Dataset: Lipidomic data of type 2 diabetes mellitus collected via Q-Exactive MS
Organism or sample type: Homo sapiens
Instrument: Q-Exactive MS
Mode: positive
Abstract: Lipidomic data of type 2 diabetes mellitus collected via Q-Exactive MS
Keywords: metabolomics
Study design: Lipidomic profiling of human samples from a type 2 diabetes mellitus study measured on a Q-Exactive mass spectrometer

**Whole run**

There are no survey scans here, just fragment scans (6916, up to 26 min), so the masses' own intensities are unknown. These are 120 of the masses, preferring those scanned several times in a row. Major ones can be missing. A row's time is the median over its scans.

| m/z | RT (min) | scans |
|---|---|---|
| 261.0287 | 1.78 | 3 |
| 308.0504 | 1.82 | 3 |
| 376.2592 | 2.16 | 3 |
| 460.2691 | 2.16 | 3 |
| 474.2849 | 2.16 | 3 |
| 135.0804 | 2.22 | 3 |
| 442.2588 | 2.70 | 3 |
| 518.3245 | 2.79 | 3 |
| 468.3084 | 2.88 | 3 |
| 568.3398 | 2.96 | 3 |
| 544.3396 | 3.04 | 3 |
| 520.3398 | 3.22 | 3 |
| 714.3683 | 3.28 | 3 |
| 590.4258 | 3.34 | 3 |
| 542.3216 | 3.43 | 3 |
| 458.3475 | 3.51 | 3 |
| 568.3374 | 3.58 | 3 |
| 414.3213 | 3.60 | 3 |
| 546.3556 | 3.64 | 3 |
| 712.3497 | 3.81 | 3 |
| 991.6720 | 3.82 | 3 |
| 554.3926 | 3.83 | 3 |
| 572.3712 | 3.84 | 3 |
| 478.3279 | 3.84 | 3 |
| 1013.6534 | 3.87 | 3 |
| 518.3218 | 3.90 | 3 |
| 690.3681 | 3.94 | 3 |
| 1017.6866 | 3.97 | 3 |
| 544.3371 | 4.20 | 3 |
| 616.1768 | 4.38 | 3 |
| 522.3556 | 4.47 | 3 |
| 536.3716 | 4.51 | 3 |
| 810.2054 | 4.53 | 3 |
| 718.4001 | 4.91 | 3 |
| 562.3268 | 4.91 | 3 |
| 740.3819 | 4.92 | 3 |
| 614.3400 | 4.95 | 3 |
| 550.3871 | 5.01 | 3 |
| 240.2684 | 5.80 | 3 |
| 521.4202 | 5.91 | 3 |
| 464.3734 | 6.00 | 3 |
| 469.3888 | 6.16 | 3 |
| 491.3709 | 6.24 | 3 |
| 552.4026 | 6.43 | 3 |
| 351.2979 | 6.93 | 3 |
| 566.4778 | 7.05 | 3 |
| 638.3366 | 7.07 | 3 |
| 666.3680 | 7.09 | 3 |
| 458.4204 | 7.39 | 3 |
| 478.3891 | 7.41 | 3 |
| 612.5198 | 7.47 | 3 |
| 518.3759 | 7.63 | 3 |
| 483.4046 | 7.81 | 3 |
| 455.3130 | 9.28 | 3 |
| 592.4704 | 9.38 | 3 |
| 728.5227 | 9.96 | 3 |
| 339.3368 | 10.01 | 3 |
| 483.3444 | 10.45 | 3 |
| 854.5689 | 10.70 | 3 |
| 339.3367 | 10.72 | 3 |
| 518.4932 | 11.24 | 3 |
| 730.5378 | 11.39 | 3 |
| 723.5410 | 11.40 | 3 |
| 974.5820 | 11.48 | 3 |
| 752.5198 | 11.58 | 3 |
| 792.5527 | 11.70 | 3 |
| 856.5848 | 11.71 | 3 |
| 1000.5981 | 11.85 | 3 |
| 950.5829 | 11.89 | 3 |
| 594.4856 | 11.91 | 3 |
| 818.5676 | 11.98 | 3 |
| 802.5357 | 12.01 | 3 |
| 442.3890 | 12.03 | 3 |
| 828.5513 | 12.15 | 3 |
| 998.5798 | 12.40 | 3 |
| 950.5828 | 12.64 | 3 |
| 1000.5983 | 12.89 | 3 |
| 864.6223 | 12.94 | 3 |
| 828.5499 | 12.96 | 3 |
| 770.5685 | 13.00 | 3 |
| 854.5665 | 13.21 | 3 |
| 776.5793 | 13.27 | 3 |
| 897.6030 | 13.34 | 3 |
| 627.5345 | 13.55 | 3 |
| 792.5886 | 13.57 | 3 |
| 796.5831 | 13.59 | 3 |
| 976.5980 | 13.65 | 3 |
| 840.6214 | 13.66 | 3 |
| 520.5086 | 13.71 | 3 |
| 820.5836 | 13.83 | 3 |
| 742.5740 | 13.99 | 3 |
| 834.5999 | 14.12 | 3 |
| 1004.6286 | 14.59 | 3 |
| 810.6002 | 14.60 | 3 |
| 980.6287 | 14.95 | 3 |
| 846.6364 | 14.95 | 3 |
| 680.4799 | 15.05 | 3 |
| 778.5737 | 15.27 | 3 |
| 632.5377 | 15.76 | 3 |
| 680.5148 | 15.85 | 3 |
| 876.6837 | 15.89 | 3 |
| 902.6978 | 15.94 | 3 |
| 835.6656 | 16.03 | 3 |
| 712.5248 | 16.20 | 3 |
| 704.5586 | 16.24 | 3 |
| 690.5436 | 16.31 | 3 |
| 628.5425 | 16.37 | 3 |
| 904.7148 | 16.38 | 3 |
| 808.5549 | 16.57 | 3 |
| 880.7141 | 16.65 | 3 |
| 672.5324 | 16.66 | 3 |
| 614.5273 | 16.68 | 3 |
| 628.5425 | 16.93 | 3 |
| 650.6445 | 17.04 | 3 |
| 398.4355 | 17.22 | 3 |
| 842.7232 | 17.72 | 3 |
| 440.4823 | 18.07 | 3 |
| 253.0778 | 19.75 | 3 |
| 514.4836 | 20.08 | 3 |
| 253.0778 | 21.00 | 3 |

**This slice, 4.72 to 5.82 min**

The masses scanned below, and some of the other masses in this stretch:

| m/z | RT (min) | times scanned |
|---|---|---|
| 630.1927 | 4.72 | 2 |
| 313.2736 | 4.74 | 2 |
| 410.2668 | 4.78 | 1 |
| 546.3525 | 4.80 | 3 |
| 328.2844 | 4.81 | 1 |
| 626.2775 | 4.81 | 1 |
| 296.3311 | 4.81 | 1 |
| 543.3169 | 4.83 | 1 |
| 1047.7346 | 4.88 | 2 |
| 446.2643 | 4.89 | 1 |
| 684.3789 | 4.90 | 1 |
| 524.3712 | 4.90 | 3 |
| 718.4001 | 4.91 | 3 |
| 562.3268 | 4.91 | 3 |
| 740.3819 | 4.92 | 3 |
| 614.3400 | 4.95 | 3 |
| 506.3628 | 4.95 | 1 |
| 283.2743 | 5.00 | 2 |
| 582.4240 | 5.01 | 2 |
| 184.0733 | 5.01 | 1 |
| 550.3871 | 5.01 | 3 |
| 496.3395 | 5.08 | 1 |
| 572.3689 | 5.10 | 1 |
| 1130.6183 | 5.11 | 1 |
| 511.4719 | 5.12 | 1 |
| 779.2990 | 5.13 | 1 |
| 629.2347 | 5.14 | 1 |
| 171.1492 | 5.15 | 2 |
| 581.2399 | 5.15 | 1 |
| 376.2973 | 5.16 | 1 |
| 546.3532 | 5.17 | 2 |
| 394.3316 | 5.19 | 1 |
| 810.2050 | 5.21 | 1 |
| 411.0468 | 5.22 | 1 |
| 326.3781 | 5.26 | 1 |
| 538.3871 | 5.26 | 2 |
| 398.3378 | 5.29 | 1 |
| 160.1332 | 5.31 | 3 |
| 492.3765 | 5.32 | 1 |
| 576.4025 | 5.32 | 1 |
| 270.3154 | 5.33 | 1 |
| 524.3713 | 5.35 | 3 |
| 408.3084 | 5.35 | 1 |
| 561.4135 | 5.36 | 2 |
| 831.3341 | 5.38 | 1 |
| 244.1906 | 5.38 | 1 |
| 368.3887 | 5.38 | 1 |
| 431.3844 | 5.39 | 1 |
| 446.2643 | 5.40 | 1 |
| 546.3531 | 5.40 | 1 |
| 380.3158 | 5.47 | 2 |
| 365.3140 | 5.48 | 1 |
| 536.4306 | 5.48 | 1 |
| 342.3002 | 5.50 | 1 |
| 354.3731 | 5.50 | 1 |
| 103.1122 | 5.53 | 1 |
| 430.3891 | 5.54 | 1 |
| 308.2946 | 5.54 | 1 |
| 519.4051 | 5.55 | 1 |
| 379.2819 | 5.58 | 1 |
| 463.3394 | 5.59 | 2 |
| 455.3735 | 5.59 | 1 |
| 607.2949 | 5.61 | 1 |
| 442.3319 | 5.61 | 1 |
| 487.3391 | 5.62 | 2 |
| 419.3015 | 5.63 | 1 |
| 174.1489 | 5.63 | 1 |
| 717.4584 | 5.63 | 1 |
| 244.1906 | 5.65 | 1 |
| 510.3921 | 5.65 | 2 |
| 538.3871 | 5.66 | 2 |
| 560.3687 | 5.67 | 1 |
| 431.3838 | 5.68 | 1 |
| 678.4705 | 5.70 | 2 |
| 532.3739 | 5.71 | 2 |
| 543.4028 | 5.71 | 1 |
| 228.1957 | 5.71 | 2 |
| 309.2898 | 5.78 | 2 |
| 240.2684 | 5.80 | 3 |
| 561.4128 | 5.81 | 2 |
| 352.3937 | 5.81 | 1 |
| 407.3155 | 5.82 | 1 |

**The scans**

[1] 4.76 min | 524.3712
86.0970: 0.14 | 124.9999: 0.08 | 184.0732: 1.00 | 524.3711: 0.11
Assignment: [M+H]+ of LPC 18:0, C26H54NO7P (rule-based lipid annotation).
Annotated peaks:
  86.0970 C5H12N+
  124.9999 C2H6O4P+
  184.0732 C5H15NO4P+
  524.3711 precursor

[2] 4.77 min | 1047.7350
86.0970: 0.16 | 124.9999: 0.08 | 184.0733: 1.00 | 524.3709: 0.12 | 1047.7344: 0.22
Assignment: The ion is C52H109N2O14P2+.
Annotated peaks:
  86.0970 C5H12N+
  124.9999 C2H6O4P+
  184.0733 C5H15NO4P+
  1047.7344 precursor

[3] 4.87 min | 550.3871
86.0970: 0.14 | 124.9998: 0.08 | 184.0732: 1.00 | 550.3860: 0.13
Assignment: lysophosphatidylcholine; LPC 20:1; C28H56NO7P; [M+H]+. Double-bond position and branching are not determined.
Annotated peaks:
  86.0970 C5H12N+
  124.9998 C2H6O4P+
  184.0732 C5H15NO4P+
  550.3860 precursor

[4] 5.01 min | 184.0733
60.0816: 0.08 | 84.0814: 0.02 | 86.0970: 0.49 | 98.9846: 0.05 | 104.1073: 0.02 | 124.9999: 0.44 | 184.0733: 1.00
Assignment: The ion is C5H15NO4P+. Possibly formed in the source.
Annotated peaks:
  60.0816 C3H10N+
  84.0814 C5H10N+
  86.0970 C5H12N+ loss of H3PO4
  98.9846 H4O4P+ loss of C5H11N
  104.1073 C5H14NO+ loss of HPO3
  124.9999 C2H6O4P+ loss of C3H9N
  184.0733 precursor

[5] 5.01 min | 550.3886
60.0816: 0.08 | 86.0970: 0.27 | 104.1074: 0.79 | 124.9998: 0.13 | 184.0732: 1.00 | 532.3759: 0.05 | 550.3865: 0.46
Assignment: Fragments are those of a lysophosphatidylcholine. Mass fits LPC 20:1, C28H56NO7P, as [M+H]+.
Annotated peaks:
  60.0816 C3H10N+
  86.0970 C5H12N+
  104.1074 C5H14NO+
  124.9998 C2H6O4P+
  184.0732 C5H15NO4P+
  550.3865 precursor

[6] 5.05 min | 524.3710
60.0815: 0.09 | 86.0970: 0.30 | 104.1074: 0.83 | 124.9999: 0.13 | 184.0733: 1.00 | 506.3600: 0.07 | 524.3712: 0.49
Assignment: [M+H]+ of LPC 18:0, C26H54NO7P (rule-based lipid annotation).
Annotated peaks:
  60.0815 C3H10N+
  86.0970 C5H12N+
  104.1074 C5H14NO+
  124.9999 C2H6O4P+
  184.0733 C5H15NO4P+
  524.3712 precursor

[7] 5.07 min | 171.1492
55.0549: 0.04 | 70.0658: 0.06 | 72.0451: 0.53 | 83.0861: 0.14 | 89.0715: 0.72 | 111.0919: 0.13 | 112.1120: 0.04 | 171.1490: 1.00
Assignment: Ion C9H19N2O+, likely [M+H]+ of C9H18N2O; structure open.
Chance of each structure for C9H18N2O [M+H]+:
  3-Cyclohexyl-1,1-dimethylurea, CN(C)C(=O)NC1CCCCC1 (0.28)
  other (0.72)
Annotated peaks:
  55.0549 C4H7+
  70.0658 C4H8N+
  72.0451 C3H6NO+ loss of C6H13N
  83.0861 C6H11+ loss of C3H8N2O
  89.0715 C3H9N2O+ loss of C6H10
  111.0919 C6H11N2+ loss of C3H8O
  112.1120 C7H14N+ loss of C2H5NO
  171.1490 precursor

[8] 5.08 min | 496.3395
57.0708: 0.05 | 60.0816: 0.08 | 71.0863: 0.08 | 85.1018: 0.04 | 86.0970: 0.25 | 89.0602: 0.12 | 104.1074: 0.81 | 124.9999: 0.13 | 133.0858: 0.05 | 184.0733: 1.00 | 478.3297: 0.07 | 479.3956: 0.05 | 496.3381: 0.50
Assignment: [M+H]+ of LPC 16:0, C24H50NO7P (rule-based lipid annotation).
Annotated peaks:
  57.0708 C4H9+
  60.0816 C3H10N+
  71.0863 C5H11+
  85.1018 C6H13+
  86.0970 C5H12N+
  104.1074 C5H14NO+
  124.9999 C2H6O4P+
  184.0733 C5H15NO4P+
  478.3297 C24H49NO6P+ loss of H2O
  496.3381 precursor

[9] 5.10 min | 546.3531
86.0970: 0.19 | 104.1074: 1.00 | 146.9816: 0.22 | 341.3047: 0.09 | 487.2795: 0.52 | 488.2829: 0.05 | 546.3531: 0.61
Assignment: The ion is C26H54NNaO7P+.
Annotated peaks:
  86.0970 C5H12N+
  104.1074 C5H14NO+
  146.9816 C2H5NaO4P+
  487.2795 C23H45NaO7P+ loss of C3H9N
  546.3531 precursor

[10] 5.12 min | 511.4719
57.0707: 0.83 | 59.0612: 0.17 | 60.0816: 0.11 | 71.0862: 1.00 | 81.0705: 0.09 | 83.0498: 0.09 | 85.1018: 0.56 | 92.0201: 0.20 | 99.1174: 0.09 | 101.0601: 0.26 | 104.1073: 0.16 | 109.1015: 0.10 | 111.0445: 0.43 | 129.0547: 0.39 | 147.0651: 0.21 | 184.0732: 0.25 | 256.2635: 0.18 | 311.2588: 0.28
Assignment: The ion is C32H63O4+.
Annotated peaks:
  57.0707 C4H9+
  71.0862 C5H11+
  81.0705 C6H9+
  83.0498 C5H7O+
  85.1018 C6H13+
  99.1174 C7H15+
  101.0601 C5H9O2+
  109.1015 C8H13+
  111.0445 C6H7O2+
  129.0547 C6H9O3+
  147.0651 C6H11O4+
  311.2588 C19H35O3+

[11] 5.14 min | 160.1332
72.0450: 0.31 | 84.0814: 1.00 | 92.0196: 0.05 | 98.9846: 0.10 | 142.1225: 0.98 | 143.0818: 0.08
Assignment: The ion is C8H18NO2+.
Annotated peaks:
  72.0450 C3H6NO+ loss of C5H12O
  84.0814 C5H10N+ loss of C3H8O2
  142.1225 C8H16NO+ loss of H2O

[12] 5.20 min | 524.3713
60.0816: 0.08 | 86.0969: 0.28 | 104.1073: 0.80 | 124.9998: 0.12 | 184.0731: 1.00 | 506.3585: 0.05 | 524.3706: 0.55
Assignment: Level 3: LPC 18:0 | C26H54NO7P | [M+H]+.
Annotated peaks:
  60.0816 C3H10N+
  86.0969 C5H12N+
  104.1073 C5H14NO+
  124.9998 C2H6O4P+
  184.0731 C5H15NO4P+
  524.3706 precursor

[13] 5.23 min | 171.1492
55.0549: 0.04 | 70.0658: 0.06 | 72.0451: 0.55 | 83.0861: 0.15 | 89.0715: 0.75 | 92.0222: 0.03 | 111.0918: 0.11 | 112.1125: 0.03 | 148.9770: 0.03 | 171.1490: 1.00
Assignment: Ion C9H19N2O+, likely [M+H]+ of C9H18N2O; structure open.
Chance of each structure for C9H18N2O [M+H]+:
  3-Cyclohexyl-1,1-dimethylurea, CN(C)C(=O)NC1CCCCC1 (0.28)
  other (0.72)
Annotated peaks:
  55.0549 C4H7+
  70.0658 C4H8N+
  72.0451 C3H6NO+ loss of C6H13N
  83.0861 C6H11+ loss of C3H8N2O
  89.0715 C3H9N2O+ loss of C6H10
  111.0918 C6H11N2+ loss of C3H8O
  112.1125 C7H14N+ loss of C2H5NO
  171.1490 precursor

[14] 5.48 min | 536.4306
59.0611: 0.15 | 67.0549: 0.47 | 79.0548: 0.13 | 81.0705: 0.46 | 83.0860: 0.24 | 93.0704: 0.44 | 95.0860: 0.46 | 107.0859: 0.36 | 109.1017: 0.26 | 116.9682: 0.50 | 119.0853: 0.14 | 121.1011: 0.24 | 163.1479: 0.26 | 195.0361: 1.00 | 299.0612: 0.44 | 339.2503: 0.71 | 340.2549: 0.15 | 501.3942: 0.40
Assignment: Neutral losses: H2O + NH3 to 501.3942. Low-mass fragments fit 121.1011 C9H13+, 109.1017 C8H13+, 107.0859 C8H11+, 95.0860 C7H11+, 93.0704 C7H9+, 83.0860 C6H11+, 81.0705 C6H9+, 79.0548 C6H7+, 67.0549 C5H7+.

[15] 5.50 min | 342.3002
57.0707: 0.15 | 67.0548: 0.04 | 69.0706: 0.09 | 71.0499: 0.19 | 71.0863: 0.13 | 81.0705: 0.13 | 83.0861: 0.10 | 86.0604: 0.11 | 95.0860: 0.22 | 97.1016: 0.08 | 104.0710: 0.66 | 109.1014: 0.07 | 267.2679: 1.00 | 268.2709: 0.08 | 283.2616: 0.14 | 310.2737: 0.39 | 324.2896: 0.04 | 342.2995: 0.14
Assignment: The ion is C20H40NO3+.
Annotated peaks:
  57.0707 C4H9+
  67.0548 C5H7+
  69.0706 C5H9+
  71.0499 C4H7O+
  71.0863 C5H11+
  81.0705 C6H9+
  83.0861 C6H11+
  86.0604 C4H8NO+
  95.0860 C7H11+
  97.1016 C7H13+
  104.0710 C4H10NO2+
  109.1014 C8H13+
  324.2896 C20H38NO2+ loss of H2O
  342.2995 precursor

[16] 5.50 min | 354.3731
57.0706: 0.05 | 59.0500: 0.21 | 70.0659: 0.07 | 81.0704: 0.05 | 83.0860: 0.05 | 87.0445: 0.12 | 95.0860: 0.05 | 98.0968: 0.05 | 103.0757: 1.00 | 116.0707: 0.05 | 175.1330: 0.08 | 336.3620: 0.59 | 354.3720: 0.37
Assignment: Best ion formula, uncertain: C23H48NO+.

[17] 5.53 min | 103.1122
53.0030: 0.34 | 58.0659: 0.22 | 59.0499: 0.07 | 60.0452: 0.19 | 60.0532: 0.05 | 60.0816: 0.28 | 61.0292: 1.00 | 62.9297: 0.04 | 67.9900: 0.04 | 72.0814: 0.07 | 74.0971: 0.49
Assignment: Low-mass fragments fit 74.0971 C4H12N+, 72.0814 C4H10N+.

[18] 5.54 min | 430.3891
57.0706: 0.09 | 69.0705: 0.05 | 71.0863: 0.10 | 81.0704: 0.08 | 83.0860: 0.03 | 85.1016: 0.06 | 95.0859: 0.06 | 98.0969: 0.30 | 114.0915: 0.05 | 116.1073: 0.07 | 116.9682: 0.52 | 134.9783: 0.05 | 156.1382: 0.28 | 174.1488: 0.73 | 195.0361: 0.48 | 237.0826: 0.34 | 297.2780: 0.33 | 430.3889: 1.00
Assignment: Ion C25H52NO4+, likely [M+H]+ of C25H51NO4; structure open.

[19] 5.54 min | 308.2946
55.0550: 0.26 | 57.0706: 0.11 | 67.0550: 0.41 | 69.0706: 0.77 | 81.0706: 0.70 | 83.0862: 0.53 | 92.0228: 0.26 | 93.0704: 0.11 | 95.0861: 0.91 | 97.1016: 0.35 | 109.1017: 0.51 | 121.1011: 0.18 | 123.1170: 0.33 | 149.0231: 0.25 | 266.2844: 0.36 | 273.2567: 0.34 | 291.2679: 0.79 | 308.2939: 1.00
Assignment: A weak lead: FA 20:2 amide, C20H37NO, [M+H]+.
Annotated peaks:
  55.0550 C4H7+
  57.0706 C4H9+
  67.0550 C5H7+
  69.0706 C5H9+
  81.0706 C6H9+
  83.0862 C6H11+
  93.0704 C7H9+
  95.0861 C7H11+
  97.1016 C7H13+
  109.1017 C8H13+
  121.1011 C9H13+
  123.1170 C9H15+
  266.2844 C18H36N+ loss of C2H2O
  308.2939 precursor

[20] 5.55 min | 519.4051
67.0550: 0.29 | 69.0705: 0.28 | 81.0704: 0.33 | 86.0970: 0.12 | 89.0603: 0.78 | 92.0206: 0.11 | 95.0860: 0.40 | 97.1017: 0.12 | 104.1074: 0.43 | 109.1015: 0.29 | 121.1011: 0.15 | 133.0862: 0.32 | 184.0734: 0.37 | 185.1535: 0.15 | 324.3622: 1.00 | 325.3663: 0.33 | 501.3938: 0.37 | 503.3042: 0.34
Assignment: Low-mass fragments fit 133.0862 C6H13O3+, 121.1011 C9H13+, 109.1015 C8H13+, 104.1074 C5H14NO+, 97.1017 C7H13+, 95.0860 C7H11+, 89.0603 C4H9O2+, 86.0970 C5H12N+, 81.0704 C6H9+, 69.0705 C5H9+.

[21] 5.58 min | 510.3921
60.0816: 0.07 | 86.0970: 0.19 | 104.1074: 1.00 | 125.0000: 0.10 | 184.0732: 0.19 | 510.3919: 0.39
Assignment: Lipid LPC O-18:0 (C26H56NO6P, [M+H]+), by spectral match.
Annotated peaks:
  60.0816 C3H10N+
  86.0970 C5H12N+
  104.1074 C5H14NO+
  125.0000 C2H6O4P+
  184.0732 C5H15NO4P+
  510.3919 precursor

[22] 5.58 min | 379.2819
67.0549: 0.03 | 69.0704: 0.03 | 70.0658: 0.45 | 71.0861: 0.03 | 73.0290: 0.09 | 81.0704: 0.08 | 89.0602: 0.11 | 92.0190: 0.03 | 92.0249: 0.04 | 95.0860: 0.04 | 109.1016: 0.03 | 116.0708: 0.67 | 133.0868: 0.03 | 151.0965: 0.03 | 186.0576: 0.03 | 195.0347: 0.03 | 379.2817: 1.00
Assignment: Low-mass fragments fit 116.0708 C5H10NO2+, 95.0860 C7H11+, 92.0249 C4H2N3+, 89.0602 C4H9O2+, 81.0704 C6H9+, 73.0290 C3H5O2+, 70.0658 C4H8N+. Ranked ion formulas (unconfirmed): C19H35N6O2+, score 0.11.

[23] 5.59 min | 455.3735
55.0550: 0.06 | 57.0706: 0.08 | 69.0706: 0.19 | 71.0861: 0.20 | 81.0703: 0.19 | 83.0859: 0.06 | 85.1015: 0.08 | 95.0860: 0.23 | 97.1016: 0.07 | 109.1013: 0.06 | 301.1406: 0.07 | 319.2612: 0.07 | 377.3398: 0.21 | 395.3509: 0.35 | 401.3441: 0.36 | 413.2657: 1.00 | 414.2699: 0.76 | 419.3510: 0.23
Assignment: Best ion formula, uncertain: C27H51O5+. The call may need more than this one scan.

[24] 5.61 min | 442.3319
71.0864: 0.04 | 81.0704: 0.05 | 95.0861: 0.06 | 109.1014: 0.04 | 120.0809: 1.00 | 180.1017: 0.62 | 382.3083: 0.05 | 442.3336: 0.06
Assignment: Ion C28H44NO3+, likely [M+H]+ of C28H43NO3; structure open.
Chance of each structure for C28H43NO3 [M+H]+:
  CCCCCCCCCCCCCC=CC=CC(=O)NC(Cc1ccccc1)C(=O)OC (in silico) (0.12)
  other (0.88)
Annotated peaks:
  71.0864 C5H11+
  81.0704 C6H9+
  95.0861 C7H11+
  109.1014 C8H13+
  120.0809 C8H10N+
  180.1017 C10H14NO2+
  442.3336 precursor

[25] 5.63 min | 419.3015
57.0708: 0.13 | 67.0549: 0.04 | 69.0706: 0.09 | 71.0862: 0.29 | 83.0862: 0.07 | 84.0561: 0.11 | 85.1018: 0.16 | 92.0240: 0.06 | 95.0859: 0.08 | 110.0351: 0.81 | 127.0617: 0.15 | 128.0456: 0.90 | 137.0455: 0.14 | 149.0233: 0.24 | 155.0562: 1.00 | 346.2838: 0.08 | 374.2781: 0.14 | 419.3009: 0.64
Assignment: Low-mass fragments fit 149.0233 C8H5O3+, 110.0351 C4H4N3O+, 95.0859 C7H11+, 85.1018 C6H13+, 84.0561 C3H6N3+, 83.0862 C6H11+, 71.0862 C5H11+, 69.0706 C5H9+.

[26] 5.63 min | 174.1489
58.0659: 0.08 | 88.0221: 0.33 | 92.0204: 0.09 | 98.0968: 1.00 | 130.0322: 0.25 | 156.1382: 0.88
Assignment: The ion is C9H20NO2+.
Annotated peaks:
  58.0659 C3H8N+
  98.0968 C6H12N+ loss of C3H8O2
  156.1382 C9H18NO+ loss of H2O

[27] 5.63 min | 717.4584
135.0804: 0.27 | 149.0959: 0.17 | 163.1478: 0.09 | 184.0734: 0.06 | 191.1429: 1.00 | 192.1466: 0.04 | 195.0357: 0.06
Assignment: [M+NH4]+ of C42H57N3O6, probably Antioxidant TH-1790, Cc1cc(C(C)(C)C)c(O)c(C)c1Cn1c(=O)n(Cc2c(C)cc(C(C)(C)C)c(O)c2C)c(=O)n(Cc2c(C)cc(C(C)(C)C)c(O)c2C)c1=O.
Chance of each structure for C42H57N3O6 [M+NH4]+:
  Antioxidant TH-1790, Cc1cc(C(C)(C)C)c(O)c(C)c1Cn1c(=O)n(Cc2c(C)cc(C(C)(C)C)c(O)c2C)c(=O)n(Cc2c(C)cc(C(C)(C)C)c(O)c2C)c1=O (0.82)
  other (0.18)
Annotated peaks:
  135.0804 C9H11O+
  149.0959 C10H13O+
  163.1478 C12H19+
  191.1429 C13H19O+

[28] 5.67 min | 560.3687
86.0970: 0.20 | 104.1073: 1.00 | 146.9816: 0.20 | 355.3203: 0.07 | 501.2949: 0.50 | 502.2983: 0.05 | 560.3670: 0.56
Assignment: A weak lead: LPC 19:0, C27H56NO7P, [M+Na]+.
Annotated peaks:
  86.0970 C5H12N+
  104.1073 C5H14NO+
  146.9816 C2H5NaO4P+
  501.2949 C24H47NaO7P+ loss of C3H9N
  560.3670 precursor

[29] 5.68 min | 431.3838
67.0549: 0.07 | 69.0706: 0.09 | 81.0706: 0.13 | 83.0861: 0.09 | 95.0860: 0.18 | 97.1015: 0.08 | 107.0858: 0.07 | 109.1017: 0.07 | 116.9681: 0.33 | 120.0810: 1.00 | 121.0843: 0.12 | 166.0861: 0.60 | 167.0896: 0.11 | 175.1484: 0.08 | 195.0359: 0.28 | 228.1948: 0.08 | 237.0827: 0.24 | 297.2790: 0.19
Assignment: Low-mass fragments fit 120.0810 C8H10N+, 109.1017 C8H13+, 107.0858 C8H11+, 97.1015 C7H13+, 95.0860 C7H11+, 83.0861 C6H11+, 81.0706 C6H9+, 69.0706 C5H9+, 67.0549 C5H7+.

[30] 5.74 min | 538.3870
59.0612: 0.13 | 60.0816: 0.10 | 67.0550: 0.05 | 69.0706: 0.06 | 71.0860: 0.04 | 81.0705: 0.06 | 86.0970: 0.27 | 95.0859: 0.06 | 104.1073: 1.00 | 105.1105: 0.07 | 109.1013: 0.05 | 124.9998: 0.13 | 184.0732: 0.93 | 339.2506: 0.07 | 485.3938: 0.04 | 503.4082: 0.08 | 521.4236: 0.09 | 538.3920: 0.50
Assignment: Comes out with scan 28, and together they fit one molecule, C27H56NO7P, as [M+Na]+ there and [M+H]+ here. [M+H]+ of LPC 19:0, C27H56NO7P (rule-based lipid annotation).
Annotated peaks:
  60.0816 C3H10N+
  67.0550 C5H7+
  69.0706 C5H9+
  71.0860 C5H11+
  81.0705 C6H9+
  86.0970 C5H12N+
  95.0859 C7H11+
  104.1073 C5H14NO+
  109.1013 C8H13+
  124.9998 C2H6O4P+
  184.0732 C5H15NO4P+
  538.3920 precursor

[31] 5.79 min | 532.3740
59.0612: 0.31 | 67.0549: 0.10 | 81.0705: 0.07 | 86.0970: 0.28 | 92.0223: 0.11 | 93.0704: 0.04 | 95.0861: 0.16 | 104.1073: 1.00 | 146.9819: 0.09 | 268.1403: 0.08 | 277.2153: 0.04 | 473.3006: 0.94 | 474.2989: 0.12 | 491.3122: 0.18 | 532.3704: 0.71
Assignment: This mass peaks at the same time as that of scan 21, and the two masses fit one molecule, C26H56NO6P, as [M+H]+ there and [M+Na]+ here. Going by this scan only: Low-mass fragments fit 104.1073 C5H14NO+, 95.0861 C7H11+, 86.0970 C5H12N+, 81.0705 C6H9+, 67.0549 C5H7+.

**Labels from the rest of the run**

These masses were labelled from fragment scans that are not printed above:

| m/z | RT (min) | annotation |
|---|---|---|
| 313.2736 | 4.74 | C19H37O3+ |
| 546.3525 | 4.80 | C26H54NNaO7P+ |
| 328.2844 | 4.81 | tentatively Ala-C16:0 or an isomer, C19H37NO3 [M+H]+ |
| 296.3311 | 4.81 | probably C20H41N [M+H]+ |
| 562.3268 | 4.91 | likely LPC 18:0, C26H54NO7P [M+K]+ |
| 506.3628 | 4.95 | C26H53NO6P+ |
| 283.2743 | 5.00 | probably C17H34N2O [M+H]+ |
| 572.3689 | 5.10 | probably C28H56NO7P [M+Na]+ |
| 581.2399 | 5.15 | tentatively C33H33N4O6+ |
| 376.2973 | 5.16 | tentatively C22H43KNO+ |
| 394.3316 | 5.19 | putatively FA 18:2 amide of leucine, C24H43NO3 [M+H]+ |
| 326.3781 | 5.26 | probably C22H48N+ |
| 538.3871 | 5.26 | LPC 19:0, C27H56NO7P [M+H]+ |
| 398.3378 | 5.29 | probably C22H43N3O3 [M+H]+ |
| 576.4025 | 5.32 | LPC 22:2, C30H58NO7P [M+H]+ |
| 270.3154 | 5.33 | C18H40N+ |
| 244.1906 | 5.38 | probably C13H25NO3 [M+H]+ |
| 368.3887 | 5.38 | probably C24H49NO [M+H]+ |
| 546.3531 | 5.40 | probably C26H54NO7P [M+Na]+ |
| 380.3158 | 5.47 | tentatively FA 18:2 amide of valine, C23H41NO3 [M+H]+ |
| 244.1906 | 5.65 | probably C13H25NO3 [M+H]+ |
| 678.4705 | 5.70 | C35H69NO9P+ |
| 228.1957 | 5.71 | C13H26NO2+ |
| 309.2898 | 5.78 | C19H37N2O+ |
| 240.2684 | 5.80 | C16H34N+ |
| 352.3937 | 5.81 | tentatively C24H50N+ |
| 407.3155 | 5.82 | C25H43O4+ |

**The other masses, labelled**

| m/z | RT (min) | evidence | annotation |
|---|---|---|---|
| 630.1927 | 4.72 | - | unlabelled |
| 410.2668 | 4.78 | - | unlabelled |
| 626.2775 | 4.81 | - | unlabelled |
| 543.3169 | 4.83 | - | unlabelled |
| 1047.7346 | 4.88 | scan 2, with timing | probably [2M+H]+ of the molecule that gives 562.3268 (likely LPC 18:0) |
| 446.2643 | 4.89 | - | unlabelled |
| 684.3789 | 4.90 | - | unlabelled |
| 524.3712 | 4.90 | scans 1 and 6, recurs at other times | LPC 18:0, C26H54NO7P [M+H]+ (perhaps background, or a peak's tail) |
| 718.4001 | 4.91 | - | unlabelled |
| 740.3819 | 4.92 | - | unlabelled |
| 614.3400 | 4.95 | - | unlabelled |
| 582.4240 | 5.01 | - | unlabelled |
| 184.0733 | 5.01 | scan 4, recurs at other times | C5H15NO4P+ (perhaps background, or a peak's tail) |
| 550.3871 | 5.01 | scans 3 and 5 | LPC 20:1, C28H56NO7P [M+H]+ |
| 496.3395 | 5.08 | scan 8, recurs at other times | LPC 16:0, C24H50NO7P [M+H]+ (perhaps background, or a peak's tail) |
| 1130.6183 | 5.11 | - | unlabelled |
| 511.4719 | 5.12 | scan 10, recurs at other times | C32H63O4+ (perhaps background, or a peak's tail) |
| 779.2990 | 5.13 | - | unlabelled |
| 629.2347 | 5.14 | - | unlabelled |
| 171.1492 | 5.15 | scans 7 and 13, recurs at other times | probably C9H18N2O [M+H]+ (perhaps background, or a peak's tail) |
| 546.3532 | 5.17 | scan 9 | C26H54NNaO7P+ |
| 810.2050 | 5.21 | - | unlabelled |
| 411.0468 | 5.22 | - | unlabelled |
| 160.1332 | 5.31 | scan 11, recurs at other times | C8H18NO2+ (perhaps background, or a peak's tail) |
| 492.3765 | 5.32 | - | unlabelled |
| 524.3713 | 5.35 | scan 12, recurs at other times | LPC 18:0, C26H54NO7P [M+H]+ (perhaps background, or a peak's tail) |
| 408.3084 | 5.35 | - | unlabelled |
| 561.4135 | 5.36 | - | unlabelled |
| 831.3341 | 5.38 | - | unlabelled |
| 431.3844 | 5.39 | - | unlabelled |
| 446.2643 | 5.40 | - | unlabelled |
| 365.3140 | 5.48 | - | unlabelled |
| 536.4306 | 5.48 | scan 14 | unlabelled |
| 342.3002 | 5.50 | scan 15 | C20H40NO3+ |
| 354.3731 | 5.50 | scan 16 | tentatively C23H48NO+ |
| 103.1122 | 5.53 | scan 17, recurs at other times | unlabelled (perhaps background, or a peak's tail) |
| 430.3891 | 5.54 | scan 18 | probably C25H51NO4 [M+H]+ |
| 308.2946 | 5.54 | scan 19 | tentatively FA 20:2 amide, C20H37NO [M+H]+ |
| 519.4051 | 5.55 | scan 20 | unlabelled |
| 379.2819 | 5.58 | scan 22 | unlabelled |
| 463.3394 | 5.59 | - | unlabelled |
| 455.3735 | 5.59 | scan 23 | tentatively C27H51O5+ |
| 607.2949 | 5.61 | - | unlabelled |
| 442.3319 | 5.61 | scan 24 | probably C28H43NO3 [M+H]+ |
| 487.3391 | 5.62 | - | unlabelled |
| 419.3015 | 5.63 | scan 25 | unlabelled |
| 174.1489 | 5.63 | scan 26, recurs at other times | C9H20NO2+ (perhaps background, or a peak's tail) |
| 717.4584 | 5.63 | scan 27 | likely Antioxidant TH-1790, C42H57N3O6 [M+NH4]+, usually a lab contaminant |
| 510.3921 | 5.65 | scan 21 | putatively LPC O-18:0, C26H56NO6P [M+H]+ |
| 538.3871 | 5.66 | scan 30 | LPC 19:0, C27H56NO7P [M+H]+ |
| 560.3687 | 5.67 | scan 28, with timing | probably [M+Na]+ of the molecule that gives 538.3871 (LPC 19:0) |
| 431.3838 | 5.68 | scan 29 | unlabelled |
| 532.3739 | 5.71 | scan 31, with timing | probably [M+Na]+ of the molecule that gives 510.3921 (putatively LPC O-18:0) |
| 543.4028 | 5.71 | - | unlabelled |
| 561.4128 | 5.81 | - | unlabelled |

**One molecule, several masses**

- At 4.91 min, 2 masses probably come from one molecule, likely LPC 18:0 (C26H54NO7P): 562.3268 [M+K]+ and 1047.7346 [2M+H]+.
- At 5.65 min, 2 masses probably come from one molecule, putatively LPC O-18:0 (C26H56NO6P): 510.3921 [M+H]+ and 532.3739 [M+Na]+.
- At 5.66 min, 2 masses probably come from one molecule, LPC 19:0 (C27H56NO7P): 538.3871 [M+H]+ and 560.3687 [M+Na]+.